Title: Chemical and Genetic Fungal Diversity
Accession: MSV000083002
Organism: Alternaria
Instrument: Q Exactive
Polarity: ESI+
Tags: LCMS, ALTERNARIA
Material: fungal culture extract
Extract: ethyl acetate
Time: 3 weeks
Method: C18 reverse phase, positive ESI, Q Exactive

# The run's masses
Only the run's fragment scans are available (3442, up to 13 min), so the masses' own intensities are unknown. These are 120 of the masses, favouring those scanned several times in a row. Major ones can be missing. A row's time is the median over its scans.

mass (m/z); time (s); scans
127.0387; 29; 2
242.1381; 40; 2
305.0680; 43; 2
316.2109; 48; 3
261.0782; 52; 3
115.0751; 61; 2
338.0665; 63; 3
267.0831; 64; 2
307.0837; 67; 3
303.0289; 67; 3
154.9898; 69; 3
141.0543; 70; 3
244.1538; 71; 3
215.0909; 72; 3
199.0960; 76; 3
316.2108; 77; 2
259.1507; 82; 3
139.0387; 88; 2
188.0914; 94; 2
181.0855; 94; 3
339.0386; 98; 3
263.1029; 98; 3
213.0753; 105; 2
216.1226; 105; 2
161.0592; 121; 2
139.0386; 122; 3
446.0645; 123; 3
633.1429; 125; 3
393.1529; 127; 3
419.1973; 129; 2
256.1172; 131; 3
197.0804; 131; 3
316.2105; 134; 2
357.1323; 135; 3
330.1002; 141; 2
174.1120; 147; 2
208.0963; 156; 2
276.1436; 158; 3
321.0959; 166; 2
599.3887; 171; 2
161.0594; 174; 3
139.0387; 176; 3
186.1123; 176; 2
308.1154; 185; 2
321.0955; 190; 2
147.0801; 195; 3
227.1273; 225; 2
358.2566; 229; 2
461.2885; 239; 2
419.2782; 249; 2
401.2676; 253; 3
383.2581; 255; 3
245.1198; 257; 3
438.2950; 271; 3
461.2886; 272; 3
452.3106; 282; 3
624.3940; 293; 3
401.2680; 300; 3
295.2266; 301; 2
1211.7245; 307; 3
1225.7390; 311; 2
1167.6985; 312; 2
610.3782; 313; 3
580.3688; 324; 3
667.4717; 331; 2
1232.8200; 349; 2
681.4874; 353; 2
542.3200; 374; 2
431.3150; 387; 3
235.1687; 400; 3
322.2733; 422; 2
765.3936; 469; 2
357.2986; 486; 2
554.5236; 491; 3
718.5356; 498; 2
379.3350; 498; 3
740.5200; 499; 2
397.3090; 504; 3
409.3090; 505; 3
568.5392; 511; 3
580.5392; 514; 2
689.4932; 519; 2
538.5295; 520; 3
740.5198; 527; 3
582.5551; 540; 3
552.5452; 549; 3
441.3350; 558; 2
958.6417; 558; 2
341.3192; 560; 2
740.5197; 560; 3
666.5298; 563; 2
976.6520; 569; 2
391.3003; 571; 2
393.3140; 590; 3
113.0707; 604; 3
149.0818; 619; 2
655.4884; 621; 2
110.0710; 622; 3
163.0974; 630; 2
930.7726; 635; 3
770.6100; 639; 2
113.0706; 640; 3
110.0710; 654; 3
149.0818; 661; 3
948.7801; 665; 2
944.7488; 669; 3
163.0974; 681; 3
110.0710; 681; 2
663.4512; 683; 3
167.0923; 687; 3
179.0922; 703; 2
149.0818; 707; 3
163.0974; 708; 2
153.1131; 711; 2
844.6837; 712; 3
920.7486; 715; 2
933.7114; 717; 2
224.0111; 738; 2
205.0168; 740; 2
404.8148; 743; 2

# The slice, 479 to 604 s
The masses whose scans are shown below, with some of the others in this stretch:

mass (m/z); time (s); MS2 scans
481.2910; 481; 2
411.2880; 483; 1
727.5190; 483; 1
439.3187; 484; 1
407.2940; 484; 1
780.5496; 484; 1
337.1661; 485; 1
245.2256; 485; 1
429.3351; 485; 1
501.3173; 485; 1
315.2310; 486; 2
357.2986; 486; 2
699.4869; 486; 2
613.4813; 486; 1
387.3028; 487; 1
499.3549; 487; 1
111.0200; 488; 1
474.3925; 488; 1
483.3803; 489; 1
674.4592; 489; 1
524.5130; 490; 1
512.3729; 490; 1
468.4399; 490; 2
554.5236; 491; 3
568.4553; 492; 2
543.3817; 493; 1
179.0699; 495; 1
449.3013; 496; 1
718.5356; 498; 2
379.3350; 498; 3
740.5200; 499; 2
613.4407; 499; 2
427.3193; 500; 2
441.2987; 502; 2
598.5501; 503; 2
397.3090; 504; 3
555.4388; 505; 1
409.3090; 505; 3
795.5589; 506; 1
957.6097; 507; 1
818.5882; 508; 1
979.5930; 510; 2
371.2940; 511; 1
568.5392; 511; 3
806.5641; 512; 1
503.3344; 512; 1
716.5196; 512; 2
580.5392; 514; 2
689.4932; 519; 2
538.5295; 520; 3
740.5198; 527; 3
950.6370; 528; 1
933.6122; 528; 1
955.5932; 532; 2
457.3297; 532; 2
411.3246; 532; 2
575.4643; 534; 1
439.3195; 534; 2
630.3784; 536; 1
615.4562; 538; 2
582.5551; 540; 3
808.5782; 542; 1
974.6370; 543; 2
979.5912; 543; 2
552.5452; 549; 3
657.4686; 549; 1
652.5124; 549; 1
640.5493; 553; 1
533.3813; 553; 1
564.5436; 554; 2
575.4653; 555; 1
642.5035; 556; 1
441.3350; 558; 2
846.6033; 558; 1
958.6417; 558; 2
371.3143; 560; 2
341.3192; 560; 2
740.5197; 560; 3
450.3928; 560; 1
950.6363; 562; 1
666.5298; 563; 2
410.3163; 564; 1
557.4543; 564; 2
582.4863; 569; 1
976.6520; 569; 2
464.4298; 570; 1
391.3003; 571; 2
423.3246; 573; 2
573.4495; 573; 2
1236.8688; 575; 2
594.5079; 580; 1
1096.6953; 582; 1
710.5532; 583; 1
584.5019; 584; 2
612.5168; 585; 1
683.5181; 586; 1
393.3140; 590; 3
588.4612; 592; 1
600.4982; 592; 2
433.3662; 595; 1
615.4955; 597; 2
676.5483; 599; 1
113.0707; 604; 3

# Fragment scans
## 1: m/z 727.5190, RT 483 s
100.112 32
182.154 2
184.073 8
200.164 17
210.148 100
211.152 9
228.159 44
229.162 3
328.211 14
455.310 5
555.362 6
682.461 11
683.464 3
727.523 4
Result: Best ion formula, uncertain: C38H71N4O9+. Estimated probability 0.59.
Annotated peaks:
- 100.112 C6H14N+
- 200.164 C11H22NO2+
- 210.148 C12H20NO2+
- 228.159 C12H22NO3+
- 328.211 C17H30NO5+
- 455.310 C24H43N2O6+
- 555.362 C29H51N2O8+ loss of C9H20N2O
- 682.461 C36H64N3O9+ loss of C2H7N
- 727.523 C38H71N4O9+ (precursor)

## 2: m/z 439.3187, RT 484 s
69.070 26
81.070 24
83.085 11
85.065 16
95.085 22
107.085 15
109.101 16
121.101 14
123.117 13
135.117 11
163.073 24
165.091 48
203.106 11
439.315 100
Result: Low-mass fragments fit 165.091 C10H13O2+, 135.117 C10H15+, 123.117 C9H15+, 109.101 C8H13+, 107.085 C8H11+, 95.085 C7H11+, 85.065 C5H9O+, 83.085 C6H11+, 81.070 C6H9+, 69.070 C5H9+.

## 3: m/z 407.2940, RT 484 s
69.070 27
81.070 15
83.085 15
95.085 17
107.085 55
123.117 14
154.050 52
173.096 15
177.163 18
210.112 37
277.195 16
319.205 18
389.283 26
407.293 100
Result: Ion formula C28H39O2+; adduct and structure open. This scan alone may not settle the call. Estimated probability 0.95.
Annotated peaks:
- 69.070 C5H9+
- 81.070 C6H9+
- 83.085 C6H11+
- 95.085 C7H11+
- 107.085 C8H11+
- 123.117 C9H15+
- 173.096 C12H13O+
- 177.163 C13H21+
- 277.195 C21H25+ loss of C7H14O2
- 319.205 C23H27O+ loss of C5H12O
- 389.283 C28H37O+ loss of H2O
- 407.293 C28H39O2+ (precursor)

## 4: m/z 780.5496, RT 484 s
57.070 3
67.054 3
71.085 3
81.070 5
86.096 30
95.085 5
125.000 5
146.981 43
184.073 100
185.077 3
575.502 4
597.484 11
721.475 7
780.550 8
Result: A weak lead: PC 36:5, C44H78NO8P, [M+H]+. Estimated probability 0.68.
Annotated peaks:
- 81.070 C6H9+
- 86.096 C5H12N+
- 95.085 C7H11+
- 125.000 C2H6O4P+
- 184.073 C5H15NO4P+
- 597.484 C32H70O7P+ loss of C12H9NO
- 780.550 C44H79NO8P+ (precursor)

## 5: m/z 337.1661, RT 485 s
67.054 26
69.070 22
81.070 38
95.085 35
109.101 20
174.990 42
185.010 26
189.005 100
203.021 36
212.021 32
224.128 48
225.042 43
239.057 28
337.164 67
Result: Likely metal adduct ion. Estimated probability 0.54.

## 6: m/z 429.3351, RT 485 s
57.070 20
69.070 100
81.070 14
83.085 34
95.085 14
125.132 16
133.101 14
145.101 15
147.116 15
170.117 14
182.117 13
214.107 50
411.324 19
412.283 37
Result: C28H45O3+; most likely C28H44O3 as [M+H]+. No structure assigned. Estimated probability 0.76.
Annotated peaks:
- 57.070 C4H9+
- 69.070 C5H9+
- 81.070 C6H9+
- 83.085 C6H11+
- 95.085 C7H11+
- 125.132 C9H17+
- 133.101 C10H13+
- 145.101 C11H13+
- 147.116 C11H15+
- 411.324 C28H43O2+ loss of H2O
Possible structures for C28H44O3 [M+H]+ (probability):
- Ergosterol peroxide, CC(C)C(C)C=CC(C)C1CCC2C1(C)CCC1C23C=CC2(CC(O)CCC12C)OO3 (0.16)
- 3beta,5alpha-dihydroxyergosta-7,22-dien-6-one, CC(C)C(C)C=CC(C)C1CCC2C3=CC(=O)C4(O)CC(O)CCC4(C)C3CCC21C (0.06)
- other (0.78)

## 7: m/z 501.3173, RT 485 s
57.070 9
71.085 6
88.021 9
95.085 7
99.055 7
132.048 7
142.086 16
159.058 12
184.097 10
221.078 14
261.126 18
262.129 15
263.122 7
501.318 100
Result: Best ion formula, uncertain: C28H46NaO6+. Another ion of the same compound would help confirm this.

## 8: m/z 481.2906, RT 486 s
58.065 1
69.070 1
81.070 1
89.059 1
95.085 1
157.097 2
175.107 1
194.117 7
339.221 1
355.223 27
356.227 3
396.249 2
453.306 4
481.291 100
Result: C28H42NaO5+; most likely C28H42O5 as [M+Na]+. No structure assigned. Estimated probability 0.77.
Annotated peaks:
- 355.223 C21H32NaO3+ loss of C7H10O2
- 481.291 C28H42NaO5+ (precursor)

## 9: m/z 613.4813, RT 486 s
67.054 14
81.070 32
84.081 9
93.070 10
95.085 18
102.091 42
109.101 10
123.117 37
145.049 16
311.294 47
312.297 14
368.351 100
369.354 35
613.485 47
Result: Best ion formula, uncertain: C39H65O5+. This scan alone may not settle the call.

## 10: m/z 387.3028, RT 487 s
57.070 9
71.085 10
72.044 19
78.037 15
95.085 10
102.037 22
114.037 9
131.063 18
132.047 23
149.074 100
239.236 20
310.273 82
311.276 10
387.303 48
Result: C21H43N2O2S+; most likely C21H42N2O2S as [M+H]+. No structure assigned. Estimated probability 0.80.
Annotated peaks:
- 57.070 C4H9+
- 71.085 C5H11+
- 72.044 C3H6NO+
- 78.037 C2H8NS+
- 95.085 C7H11+
- 102.037 C4H8NS+
- 114.037 C5H8NS+
- 131.063 C5H11N2S+
- 132.047 C5H10NOS+
- 149.074 C5H13N2OS+
- 239.236 C16H31O+ loss of C5H12N2OS
- 310.273 C19H36NO2+ loss of C2H7NS
- 387.303 C21H43N2O2S+ (precursor)
Possible structures for C21H42N2O2S [M+H]+ (probability):
- CCCCCCCCCCCCCCCC(=O)NCCC(=O)NCCS (in silico) (0.14)
- other (0.86)

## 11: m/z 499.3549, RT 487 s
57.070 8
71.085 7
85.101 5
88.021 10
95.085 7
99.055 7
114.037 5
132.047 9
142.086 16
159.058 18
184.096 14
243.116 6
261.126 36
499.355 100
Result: Best ion formula, uncertain: C27H51N2O4S+. Estimated probability 0.71.
Annotated peaks:
- 57.070 C4H9+
- 71.085 C5H11+
- 85.101 C6H13+
- 88.021 C3H6NS+
- 95.085 C7H11+
- 99.055 C4H7N2O+
- 114.037 C5H8NS+
- 132.047 C5H10NOS+
- 142.086 C7H12NO2+
- 159.058 C6H11N2OS+
- 184.096 C9H14NO3+
- 499.355 C27H51N2O4S+ (precursor)

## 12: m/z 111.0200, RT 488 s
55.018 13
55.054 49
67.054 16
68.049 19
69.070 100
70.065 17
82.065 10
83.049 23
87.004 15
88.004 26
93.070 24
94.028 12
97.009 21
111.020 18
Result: Low-mass fragments fit 55.018 C3H3O+.

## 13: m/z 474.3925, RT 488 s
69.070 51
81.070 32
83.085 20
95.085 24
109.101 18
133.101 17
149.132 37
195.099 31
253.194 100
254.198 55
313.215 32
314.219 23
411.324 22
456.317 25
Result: Best ion formula, uncertain: C30H52NO3+. Estimated probability 0.67.
Annotated peaks:
- 69.070 C5H9+
- 81.070 C6H9+
- 83.085 C6H11+
- 95.085 C7H11+
- 109.101 C8H13+
- 133.101 C10H13+
- 149.132 C11H17+
- 253.194 C19H25+
- 411.324 C28H43O2+

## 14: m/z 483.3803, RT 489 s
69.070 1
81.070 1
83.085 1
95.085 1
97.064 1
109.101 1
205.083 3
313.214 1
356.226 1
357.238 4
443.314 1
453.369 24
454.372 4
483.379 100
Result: Best ion formula, uncertain: C30H52NaO3+. This scan alone may not settle the call. Estimated probability 0.73.
Annotated peaks:
- 81.070 C6H9+
- 95.085 C7H11+
- 205.083 C10H14NaO3+
- 313.214 C19H30NaO2+ loss of C11H22O
- 357.238 C21H34NaO3+ loss of C9H18
- 453.369 C29H50NaO2+ loss of CH2O
- 483.379 C30H52NaO3+ (precursor)

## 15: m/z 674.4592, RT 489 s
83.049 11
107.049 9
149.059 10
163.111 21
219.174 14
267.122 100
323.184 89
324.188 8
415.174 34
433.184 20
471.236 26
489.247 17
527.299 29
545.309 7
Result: [M+NH4]+ of C39H60O8, probably CC(C)(C)c1cc(CCC(=O)OCC(CO)(CO)COC(=O)CCc2cc(C(C)(C)C)c(O)c(C(C)(C)C)c2)cc(C(C)(C)C)c1O. Estimated probability 0.77.
Annotated peaks:
- 83.049 C5H7O+
- 107.049 C7H7O+ hydroxybenzyl
- 149.059 C9H9O2+
- 163.111 C11H15O+
- 219.174 C15H23O+ from *Cc1cc(C(C)(C)C)c(O)c(C(C)(C)C)c1
- 267.122 C14H19O5+
- 323.184 C18H27O5+
- 433.184 C23H29O8+
- 489.247 C27H37O8+ loss of C12H27N
- 545.309 C31H45O8+ loss of C8H19N
Possible structures for C39H60O8 [M+NH4]+ (probability):
- CC(C)(C)c1cc(CCC(=O)OCC(CO)(CO)COC(=O)CCc2cc(C(C)(C)C)c(O)c(C(C)(C)C)c2)cc(C(C)(C)C)c1O (0.77)
- other (0.23)

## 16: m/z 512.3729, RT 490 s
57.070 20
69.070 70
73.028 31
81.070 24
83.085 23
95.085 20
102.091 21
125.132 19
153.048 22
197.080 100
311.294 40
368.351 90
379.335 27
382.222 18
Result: Best ion formula, uncertain: C32H50NO4+. This scan alone may not settle the call. Estimated probability 0.81.
Annotated peaks:
- 57.070 C4H9+
- 69.070 C5H9+
- 73.028 C3H5O2+
- 81.070 C6H9+
- 83.085 C6H11+
- 95.085 C7H11+
- 102.091 C5H12NO+
- 125.132 C9H17+
- 197.080 C10H13O4+
- 311.294 C20H39O2+
- 379.335 C28H43+ loss of C4H7NO4
Possible structures for C32H49NO4 [M+H]+ (probability):
- 1-(ergostan-3beta-yl)-aspartate, CC(C)C(C)C=CC(C)C1CCC2C3=CC=C4CC(OC(=O)C(N)CC(=O)O)CCC4(C)C3CCC21C (0.18)
- other (0.82)

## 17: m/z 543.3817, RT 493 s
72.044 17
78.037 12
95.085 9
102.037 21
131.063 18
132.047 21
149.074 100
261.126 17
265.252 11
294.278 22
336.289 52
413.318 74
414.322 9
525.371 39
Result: C29H55N2O5S+; most likely C29H54N2O5S as [M+H]+. No structure assigned. Estimated probability 0.88. Likely class: Fatty Acyls.
Annotated peaks:
- 72.044 C3H6NO+
- 78.037 C2H8NS+
- 95.085 C7H11+
- 102.037 C4H8NS+
- 131.063 C5H11N2S+
- 132.047 C5H10NOS+
- 149.074 C5H13N2OS+
- 265.252 C18H33O+
- 294.278 C19H36NO+
- 336.289 C21H38NO2+
- 413.318 C23H45N2O2S+ loss of C6H10O3
- 525.371 C29H53N2O4S+ loss of H2O
Possible structures for C29H54N2O5S [M+H]+ (probability):
- CCCCCCCCC=CCCCCCCCC(=O)SCCNC(=O)CCNC(=O)C(O)C(C)(C)CO (in silico) (0.17)
- other (0.83)

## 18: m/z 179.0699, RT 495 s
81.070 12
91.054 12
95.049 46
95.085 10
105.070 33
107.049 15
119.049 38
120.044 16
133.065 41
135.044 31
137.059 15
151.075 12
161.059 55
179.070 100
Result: C10H11O3+; most likely C10H10O3 as [M+H]+. No structure assigned. Estimated probability 0.87.
Annotated peaks:
- 81.070 C6H9+ loss of C4H2O3
- 91.054 C7H7+ loss of C3H4O3
- 95.049 C6H7O+ loss of C4H4O2
- 95.085 C7H11+ loss of C3O3
- 105.070 C8H9+ loss of C2H2O3
- 107.049 C7H7O+ loss of C3H4O2
- 119.049 C8H7O+ loss of C2H4O2
- 133.065 C9H9O+ loss of CH2O2
- 135.044 C8H7O2+ loss of C2H4O
- 137.059 C8H9O2+ loss of C2H2O
- 151.075 C9H11O2+ loss of CO
- 161.059 C10H9O2+ loss of H2O
- 179.070 C10H11O3+ (precursor)

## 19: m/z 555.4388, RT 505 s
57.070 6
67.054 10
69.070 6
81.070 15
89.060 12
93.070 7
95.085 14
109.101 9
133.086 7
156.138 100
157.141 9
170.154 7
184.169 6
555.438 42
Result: Best ion formula, uncertain: C36H59O4+. This scan alone may not settle the call.

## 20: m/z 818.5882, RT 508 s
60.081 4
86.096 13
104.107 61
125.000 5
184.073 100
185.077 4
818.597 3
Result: A weak lead: PC 36:2;O2, C44H84NO10P, [M+H]+. Estimated probability 0.65.
Annotated peaks:
- 60.081 C3H10N+
- 86.096 C5H12N+
- 104.107 C5H14NO+
- 125.000 C2H6O4P+
- 184.073 C5H15NO4P+
- 818.597 C44H85NO10P+ (precursor)

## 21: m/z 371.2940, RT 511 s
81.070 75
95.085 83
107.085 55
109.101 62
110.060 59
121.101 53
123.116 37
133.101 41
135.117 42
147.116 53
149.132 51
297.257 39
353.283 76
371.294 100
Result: Precursor loses H2O to 353.283. Low-mass fragments fit 149.132 C11H17+, 147.116 C11H15+, 135.117 C10H15+, 133.101 C10H13+, 123.116 C9H15+, 110.060 C6H8NO+, 109.101 C8H13+, 107.085 C8H11+, 95.085 C7H11+, 81.070 C6H9+.

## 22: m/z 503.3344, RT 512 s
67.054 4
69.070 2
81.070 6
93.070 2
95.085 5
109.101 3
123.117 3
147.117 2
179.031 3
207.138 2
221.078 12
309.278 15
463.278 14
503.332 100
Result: Low-mass fragments fit 147.117 C11H15+, 123.117 C9H15+, 109.101 C8H13+, 95.085 C7H11+, 93.070 C7H9+, 81.070 C6H9+, 69.070 C5H9+, 67.054 C5H7+.

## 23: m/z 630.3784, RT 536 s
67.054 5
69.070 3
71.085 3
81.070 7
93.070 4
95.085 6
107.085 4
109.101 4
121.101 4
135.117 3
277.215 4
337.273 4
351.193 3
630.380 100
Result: Low-mass fragments fit 135.117 C10H15+, 109.101 C8H13+, 107.085 C8H11+, 95.085 C7H11+, 93.070 C7H9+, 81.070 C6H9+, 71.085 C5H11+, 69.070 C5H9+, 67.054 C5H7+.

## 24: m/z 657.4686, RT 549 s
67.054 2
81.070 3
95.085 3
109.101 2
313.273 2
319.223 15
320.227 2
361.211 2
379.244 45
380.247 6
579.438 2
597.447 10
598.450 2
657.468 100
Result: C38H66NaO7+; most likely C38H66O7 as [M+Na]+. No structure assigned. Estimated probability 0.81.
Annotated peaks:
- 81.070 C6H9+
- 95.085 C7H11+
- 109.101 C8H13+
- 319.223 C18H32NaO3+
- 379.244 C20H36NaO5+
- 597.447 C36H62NaO5+ loss of C2H4O2
- 657.468 C38H66NaO7+ (precursor)

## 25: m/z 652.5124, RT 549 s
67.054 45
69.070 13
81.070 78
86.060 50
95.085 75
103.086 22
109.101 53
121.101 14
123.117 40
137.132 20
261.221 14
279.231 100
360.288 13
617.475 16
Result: Elutes with scan 24, and the two masses fit one molecule, C38H66O7, as [M+Na]+ there and [M+NH4]+ here. That would make the ion C38H70NO7+.
Annotated peaks:
- 67.054 C5H7+
- 69.070 C5H9+
- 81.070 C6H9+
- 95.085 C7H11+
- 109.101 C8H13+
- 123.117 C9H15+
- 137.132 C10H17+
- 261.221 C18H29O+
- 279.231 C18H31O2+
- 360.288 C23H38NO2+
- 617.475 C38H65O6+ loss of H2O + NH3

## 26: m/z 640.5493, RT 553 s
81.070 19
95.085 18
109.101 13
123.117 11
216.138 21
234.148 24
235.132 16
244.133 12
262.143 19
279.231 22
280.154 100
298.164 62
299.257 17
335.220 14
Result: Best ion formula, uncertain: C38H74NO6+. Estimated probability 0.63.
Annotated peaks:
- 81.070 C6H9+
- 95.085 C7H11+
- 109.101 C8H13+
- 123.117 C9H15+
- 216.138 C14H18NO+
- 234.148 C14H20NO2+
- 235.132 C14H19O3+
- 244.133 C15H18NO2+
- 262.143 C15H20NO3+
- 279.231 C18H31O2+
- 280.154 C15H22NO4+
- 298.164 C15H24NO5+
- 299.257 C18H35O3+

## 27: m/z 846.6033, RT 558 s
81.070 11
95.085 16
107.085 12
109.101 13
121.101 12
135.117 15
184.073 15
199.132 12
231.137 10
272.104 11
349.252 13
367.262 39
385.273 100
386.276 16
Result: Low-mass fragments fit 135.117 C10H15+, 109.101 C8H13+, 107.085 C8H11+, 95.085 C7H11+, 81.070 C6H9+.

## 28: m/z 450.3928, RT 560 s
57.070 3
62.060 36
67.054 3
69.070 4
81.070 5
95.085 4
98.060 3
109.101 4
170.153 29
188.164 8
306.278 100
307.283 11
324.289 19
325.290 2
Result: C28H52NO3+; most likely C28H51NO3 as [M+H]+. No structure assigned. Estimated probability 0.80. Likely class: Fatty Acyls.
Annotated peaks:
- 62.060 C2H8NO+
- 69.070 C5H9+
- 81.070 C6H9+
- 95.085 C7H11+
- 170.153 C10H20NO+
- 188.164 C10H22NO2+
- 306.278 C20H36NO+ loss of C8H16O2
- 324.289 C20H38NO2+ loss of C8H14O
Possible structures for C28H51NO3 [M+H]+ (probability):
- CCCCCC=CCC=CCCCCCCCC(=O)NCCOC(=O)CCCCCCC (in silico) (0.15)
- other (0.85)

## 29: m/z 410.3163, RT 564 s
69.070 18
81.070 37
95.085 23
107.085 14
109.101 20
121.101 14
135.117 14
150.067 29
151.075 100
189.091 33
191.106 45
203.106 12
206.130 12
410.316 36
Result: Precursor ion composition C28H42O2+; no structure assigned.
Annotated peaks:
- 69.070 C5H9+
- 81.070 C6H9+
- 95.085 C7H11+
- 107.085 C8H11+
- 109.101 C8H13+
- 135.117 C10H15+
- 150.067 C9H10O2+•
- 151.075 C9H11O2+
- 189.091 C12H13O2+
- 191.106 C12H15O2+
- 203.106 C13H15O2+
- 206.130 C13H18O2+•
- 410.316 C28H42O2+ (precursor)

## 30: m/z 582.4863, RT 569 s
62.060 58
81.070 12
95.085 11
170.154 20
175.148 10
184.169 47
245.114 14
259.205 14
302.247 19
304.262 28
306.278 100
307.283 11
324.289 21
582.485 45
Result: Level 4: C38H63NO3 | [M+H]+.
Annotated peaks:
- 62.060 C2H8NO+
- 81.070 C6H9+
- 95.085 C7H11+
- 170.154 C10H20NO+
- 175.148 C13H19+
- 184.169 C11H22NO+
- 259.205 C18H27O+
- 302.247 C20H32NO+
- 304.262 C20H34NO+
- 306.278 C20H36NO+
- 324.289 C20H38NO2+
- 582.485 C38H64NO3+ (precursor)

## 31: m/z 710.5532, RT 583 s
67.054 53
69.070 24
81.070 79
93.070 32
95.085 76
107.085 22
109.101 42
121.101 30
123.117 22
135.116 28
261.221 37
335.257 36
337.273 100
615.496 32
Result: Best ion formula, uncertain: C41H76NO8+.
Annotated peaks:
- 67.054 C5H7+
- 69.070 C5H9+
- 81.070 C6H9+
- 93.070 C7H9+
- 95.085 C7H11+
- 107.085 C8H11+
- 109.101 C8H13+
- 123.117 C9H15+
- 135.116 C10H15+
- 261.221 C18H29O+
- 335.257 C21H35O3+
- 337.273 C21H37O3+
- 615.496 C39H67O5+

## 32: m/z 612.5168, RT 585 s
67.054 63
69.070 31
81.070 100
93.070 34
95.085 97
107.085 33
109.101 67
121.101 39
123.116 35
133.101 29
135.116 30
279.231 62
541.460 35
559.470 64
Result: C36H70NO6+; most likely C36H66O6 as [M+NH4]+. No structure assigned. This scan alone may not settle the call. Estimated probability 0.73.
Annotated peaks:
- 67.054 C5H7+
- 69.070 C5H9+
- 81.070 C6H9+
- 93.070 C7H9+
- 95.085 C7H11+
- 107.085 C8H11+
- 109.101 C8H13+
- 123.116 C9H15+
- 133.101 C10H13+
- 135.116 C10H15+
- 279.231 C18H31O2+
- 541.460 C36H61O3+
- 559.470 C36H63O4+ loss of 2 H2O + NH3

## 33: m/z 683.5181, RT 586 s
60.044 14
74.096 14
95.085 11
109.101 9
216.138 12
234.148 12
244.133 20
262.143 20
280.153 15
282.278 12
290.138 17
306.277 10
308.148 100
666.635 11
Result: Best ion formula, uncertain: C38H71N2O8+. Another ion of the same compound would help confirm this. Estimated probability 0.54.
Annotated peaks:
- 60.044 C2H6NO+
- 74.096 C4H12N+
- 95.085 C7H11+
- 109.101 C8H13+
- 216.138 C14H18NO+
- 234.148 C14H20NO2+
- 244.133 C15H18NO2+
- 262.143 C15H20NO3+
- 280.153 C15H22NO4+
- 282.278 C18H36NO+
- 290.138 C16H20NO4+
- 306.277 C20H36NO+
- 308.148 C16H22NO5+

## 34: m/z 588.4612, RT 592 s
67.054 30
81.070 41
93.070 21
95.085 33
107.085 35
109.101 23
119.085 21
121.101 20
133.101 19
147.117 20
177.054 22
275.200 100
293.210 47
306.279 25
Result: Best ion formula, uncertain: C36H62NO5+. Estimated probability 0.59.
Annotated peaks:
- 67.054 C5H7+
- 81.070 C6H9+
- 93.070 C7H9+
- 95.085 C7H11+
- 107.085 C8H11+
- 109.101 C8H13+
- 119.085 C9H11+
- 133.101 C10H13+
- 147.117 C11H15+
- 177.054 C10H9O3+
- 275.200 C18H27O2+
- 293.210 C18H29O3+
- 306.279 C20H36NO+

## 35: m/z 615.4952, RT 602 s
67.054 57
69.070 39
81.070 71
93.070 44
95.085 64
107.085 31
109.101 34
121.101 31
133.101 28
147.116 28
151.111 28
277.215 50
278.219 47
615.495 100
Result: Ion formula C39H67O5+; adduct and structure open. This scan alone may not settle the call. Estimated probability 0.95.
Annotated peaks:
- 67.054 C5H7+
- 69.070 C5H9+
- 81.070 C6H9+
- 93.070 C7H9+
- 95.085 C7H11+
- 107.085 C8H11+
- 109.101 C8H13+
- 133.101 C10H13+
- 147.116 C11H15+
- 151.111 C10H15O+
- 277.215 C18H29O2+
- 615.495 C39H67O5+ (precursor)

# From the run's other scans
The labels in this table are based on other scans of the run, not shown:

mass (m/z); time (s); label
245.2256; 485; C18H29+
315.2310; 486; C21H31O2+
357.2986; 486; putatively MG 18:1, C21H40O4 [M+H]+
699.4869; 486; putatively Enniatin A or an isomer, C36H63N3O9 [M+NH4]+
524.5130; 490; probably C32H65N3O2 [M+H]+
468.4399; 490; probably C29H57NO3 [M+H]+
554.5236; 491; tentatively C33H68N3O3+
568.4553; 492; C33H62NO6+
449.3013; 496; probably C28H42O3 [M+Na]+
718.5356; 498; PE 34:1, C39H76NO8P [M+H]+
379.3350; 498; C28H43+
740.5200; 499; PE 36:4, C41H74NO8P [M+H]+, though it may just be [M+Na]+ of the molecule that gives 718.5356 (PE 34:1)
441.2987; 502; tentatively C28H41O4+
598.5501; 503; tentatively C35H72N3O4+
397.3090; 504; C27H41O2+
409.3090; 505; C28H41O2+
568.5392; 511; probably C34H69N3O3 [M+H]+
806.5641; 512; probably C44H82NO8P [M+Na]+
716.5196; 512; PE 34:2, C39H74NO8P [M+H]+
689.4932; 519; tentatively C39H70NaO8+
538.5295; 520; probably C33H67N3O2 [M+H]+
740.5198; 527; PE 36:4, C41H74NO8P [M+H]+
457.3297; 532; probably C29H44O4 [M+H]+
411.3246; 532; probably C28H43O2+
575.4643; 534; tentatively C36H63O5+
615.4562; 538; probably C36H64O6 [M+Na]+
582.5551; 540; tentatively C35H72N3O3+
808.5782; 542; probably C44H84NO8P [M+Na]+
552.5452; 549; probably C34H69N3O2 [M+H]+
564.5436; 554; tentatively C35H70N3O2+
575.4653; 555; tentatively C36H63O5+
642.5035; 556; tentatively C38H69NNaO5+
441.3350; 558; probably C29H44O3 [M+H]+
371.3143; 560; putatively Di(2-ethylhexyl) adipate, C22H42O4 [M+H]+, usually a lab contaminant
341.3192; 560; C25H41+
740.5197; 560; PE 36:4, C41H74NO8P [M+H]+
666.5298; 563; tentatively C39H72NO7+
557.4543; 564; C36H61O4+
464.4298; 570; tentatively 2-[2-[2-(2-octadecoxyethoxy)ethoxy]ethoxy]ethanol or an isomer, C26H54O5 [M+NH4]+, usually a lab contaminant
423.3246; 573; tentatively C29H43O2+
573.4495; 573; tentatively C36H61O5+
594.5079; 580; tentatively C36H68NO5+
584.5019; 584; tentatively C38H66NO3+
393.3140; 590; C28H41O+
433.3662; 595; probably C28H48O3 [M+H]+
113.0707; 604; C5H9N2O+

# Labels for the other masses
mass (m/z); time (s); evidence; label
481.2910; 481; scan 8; probably C28H42O5 [M+Na]+
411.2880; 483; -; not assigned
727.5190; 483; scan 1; tentatively C38H71N4O9+
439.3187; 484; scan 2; not assigned
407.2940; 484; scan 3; probably C28H39O2+
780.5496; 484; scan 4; tentatively PC 36:5, C44H78NO8P [M+H]+
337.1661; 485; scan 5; probably a metal adduct ion
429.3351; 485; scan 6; probably C28H44O3 [M+H]+
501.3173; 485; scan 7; tentatively C28H46NaO6+
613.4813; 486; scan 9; tentatively C39H65O5+
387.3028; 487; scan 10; probably C21H42N2O2S [M+H]+
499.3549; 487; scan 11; tentatively C27H51N2O4S+
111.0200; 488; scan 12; not assigned
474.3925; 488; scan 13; tentatively C30H52NO3+
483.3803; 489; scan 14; tentatively C30H52NaO3+
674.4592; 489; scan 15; likely CC(C)(C)c1cc(CCC(=O)OCC(CO)(CO)COC(=O)CCc2cc(C(C)(C)C)c(O)c(C(C)(C)C)c2)cc(C(C)(C)C)c1O, C39H60O8 [M+NH4]+, usually a lab contaminant
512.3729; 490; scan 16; tentatively C32H50NO4+
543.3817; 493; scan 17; probably C29H54N2O5S [M+H]+
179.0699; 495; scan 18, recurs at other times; probably C10H10O3 [M+H]+ (perhaps background, or a peak's tail)
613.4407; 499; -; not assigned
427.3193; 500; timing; probably [M+H]+ of the molecule that gives 449.3013 (C28H42O3)
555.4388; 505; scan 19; tentatively C36H59O4+
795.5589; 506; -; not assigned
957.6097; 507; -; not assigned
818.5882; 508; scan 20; tentatively PC 36:2;O2, C44H84NO10P [M+H]+
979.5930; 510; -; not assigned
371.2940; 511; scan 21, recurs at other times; not assigned (perhaps background, or a peak's tail)
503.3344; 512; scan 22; not assigned
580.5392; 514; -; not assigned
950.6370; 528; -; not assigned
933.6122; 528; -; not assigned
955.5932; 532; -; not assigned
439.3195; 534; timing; probably [M+H-H2O]+ of the molecule that gives 457.3297 (C29H44O4)
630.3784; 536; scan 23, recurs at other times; not assigned (perhaps background, or a peak's tail)
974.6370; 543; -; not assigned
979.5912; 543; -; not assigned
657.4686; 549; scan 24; probably C38H66O7 [M+Na]+
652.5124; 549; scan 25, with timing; probably [M+NH4]+ of the molecule that gives 657.4686 (C38H66O7)
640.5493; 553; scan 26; tentatively C38H74NO6+
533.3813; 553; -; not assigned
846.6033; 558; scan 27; not assigned
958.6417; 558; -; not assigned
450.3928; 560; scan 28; probably C28H51NO3 [M+H]+
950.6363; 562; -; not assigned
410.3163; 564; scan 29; C28H42O2+
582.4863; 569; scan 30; probably C38H63NO3 [M+H]+
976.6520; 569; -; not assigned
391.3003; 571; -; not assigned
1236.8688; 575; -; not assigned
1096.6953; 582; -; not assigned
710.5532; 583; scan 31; tentatively C41H76NO8+
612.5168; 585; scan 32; probably C36H66O6 [M+NH4]+
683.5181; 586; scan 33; tentatively C38H71N2O8+
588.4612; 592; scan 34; tentatively C36H62NO5+
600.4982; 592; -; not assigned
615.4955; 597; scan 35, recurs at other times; probably C39H67O5+ (perhaps background, or a peak's tail)
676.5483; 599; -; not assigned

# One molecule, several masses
- At 496 s, 2 masses probably come from one molecule, C28H42O3: 449.3013 [M+Na]+ and 427.3193 [M+H]+.
- At 532 s, 2 masses probably come from one molecule, C29H44O4: 457.3297 [M+H]+ and 439.3195 [M+H-H2O]+.
- At 549 s, 2 masses probably come from one molecule, C38H66O7: 657.4686 [M+Na]+ and 652.5124 [M+NH4]+.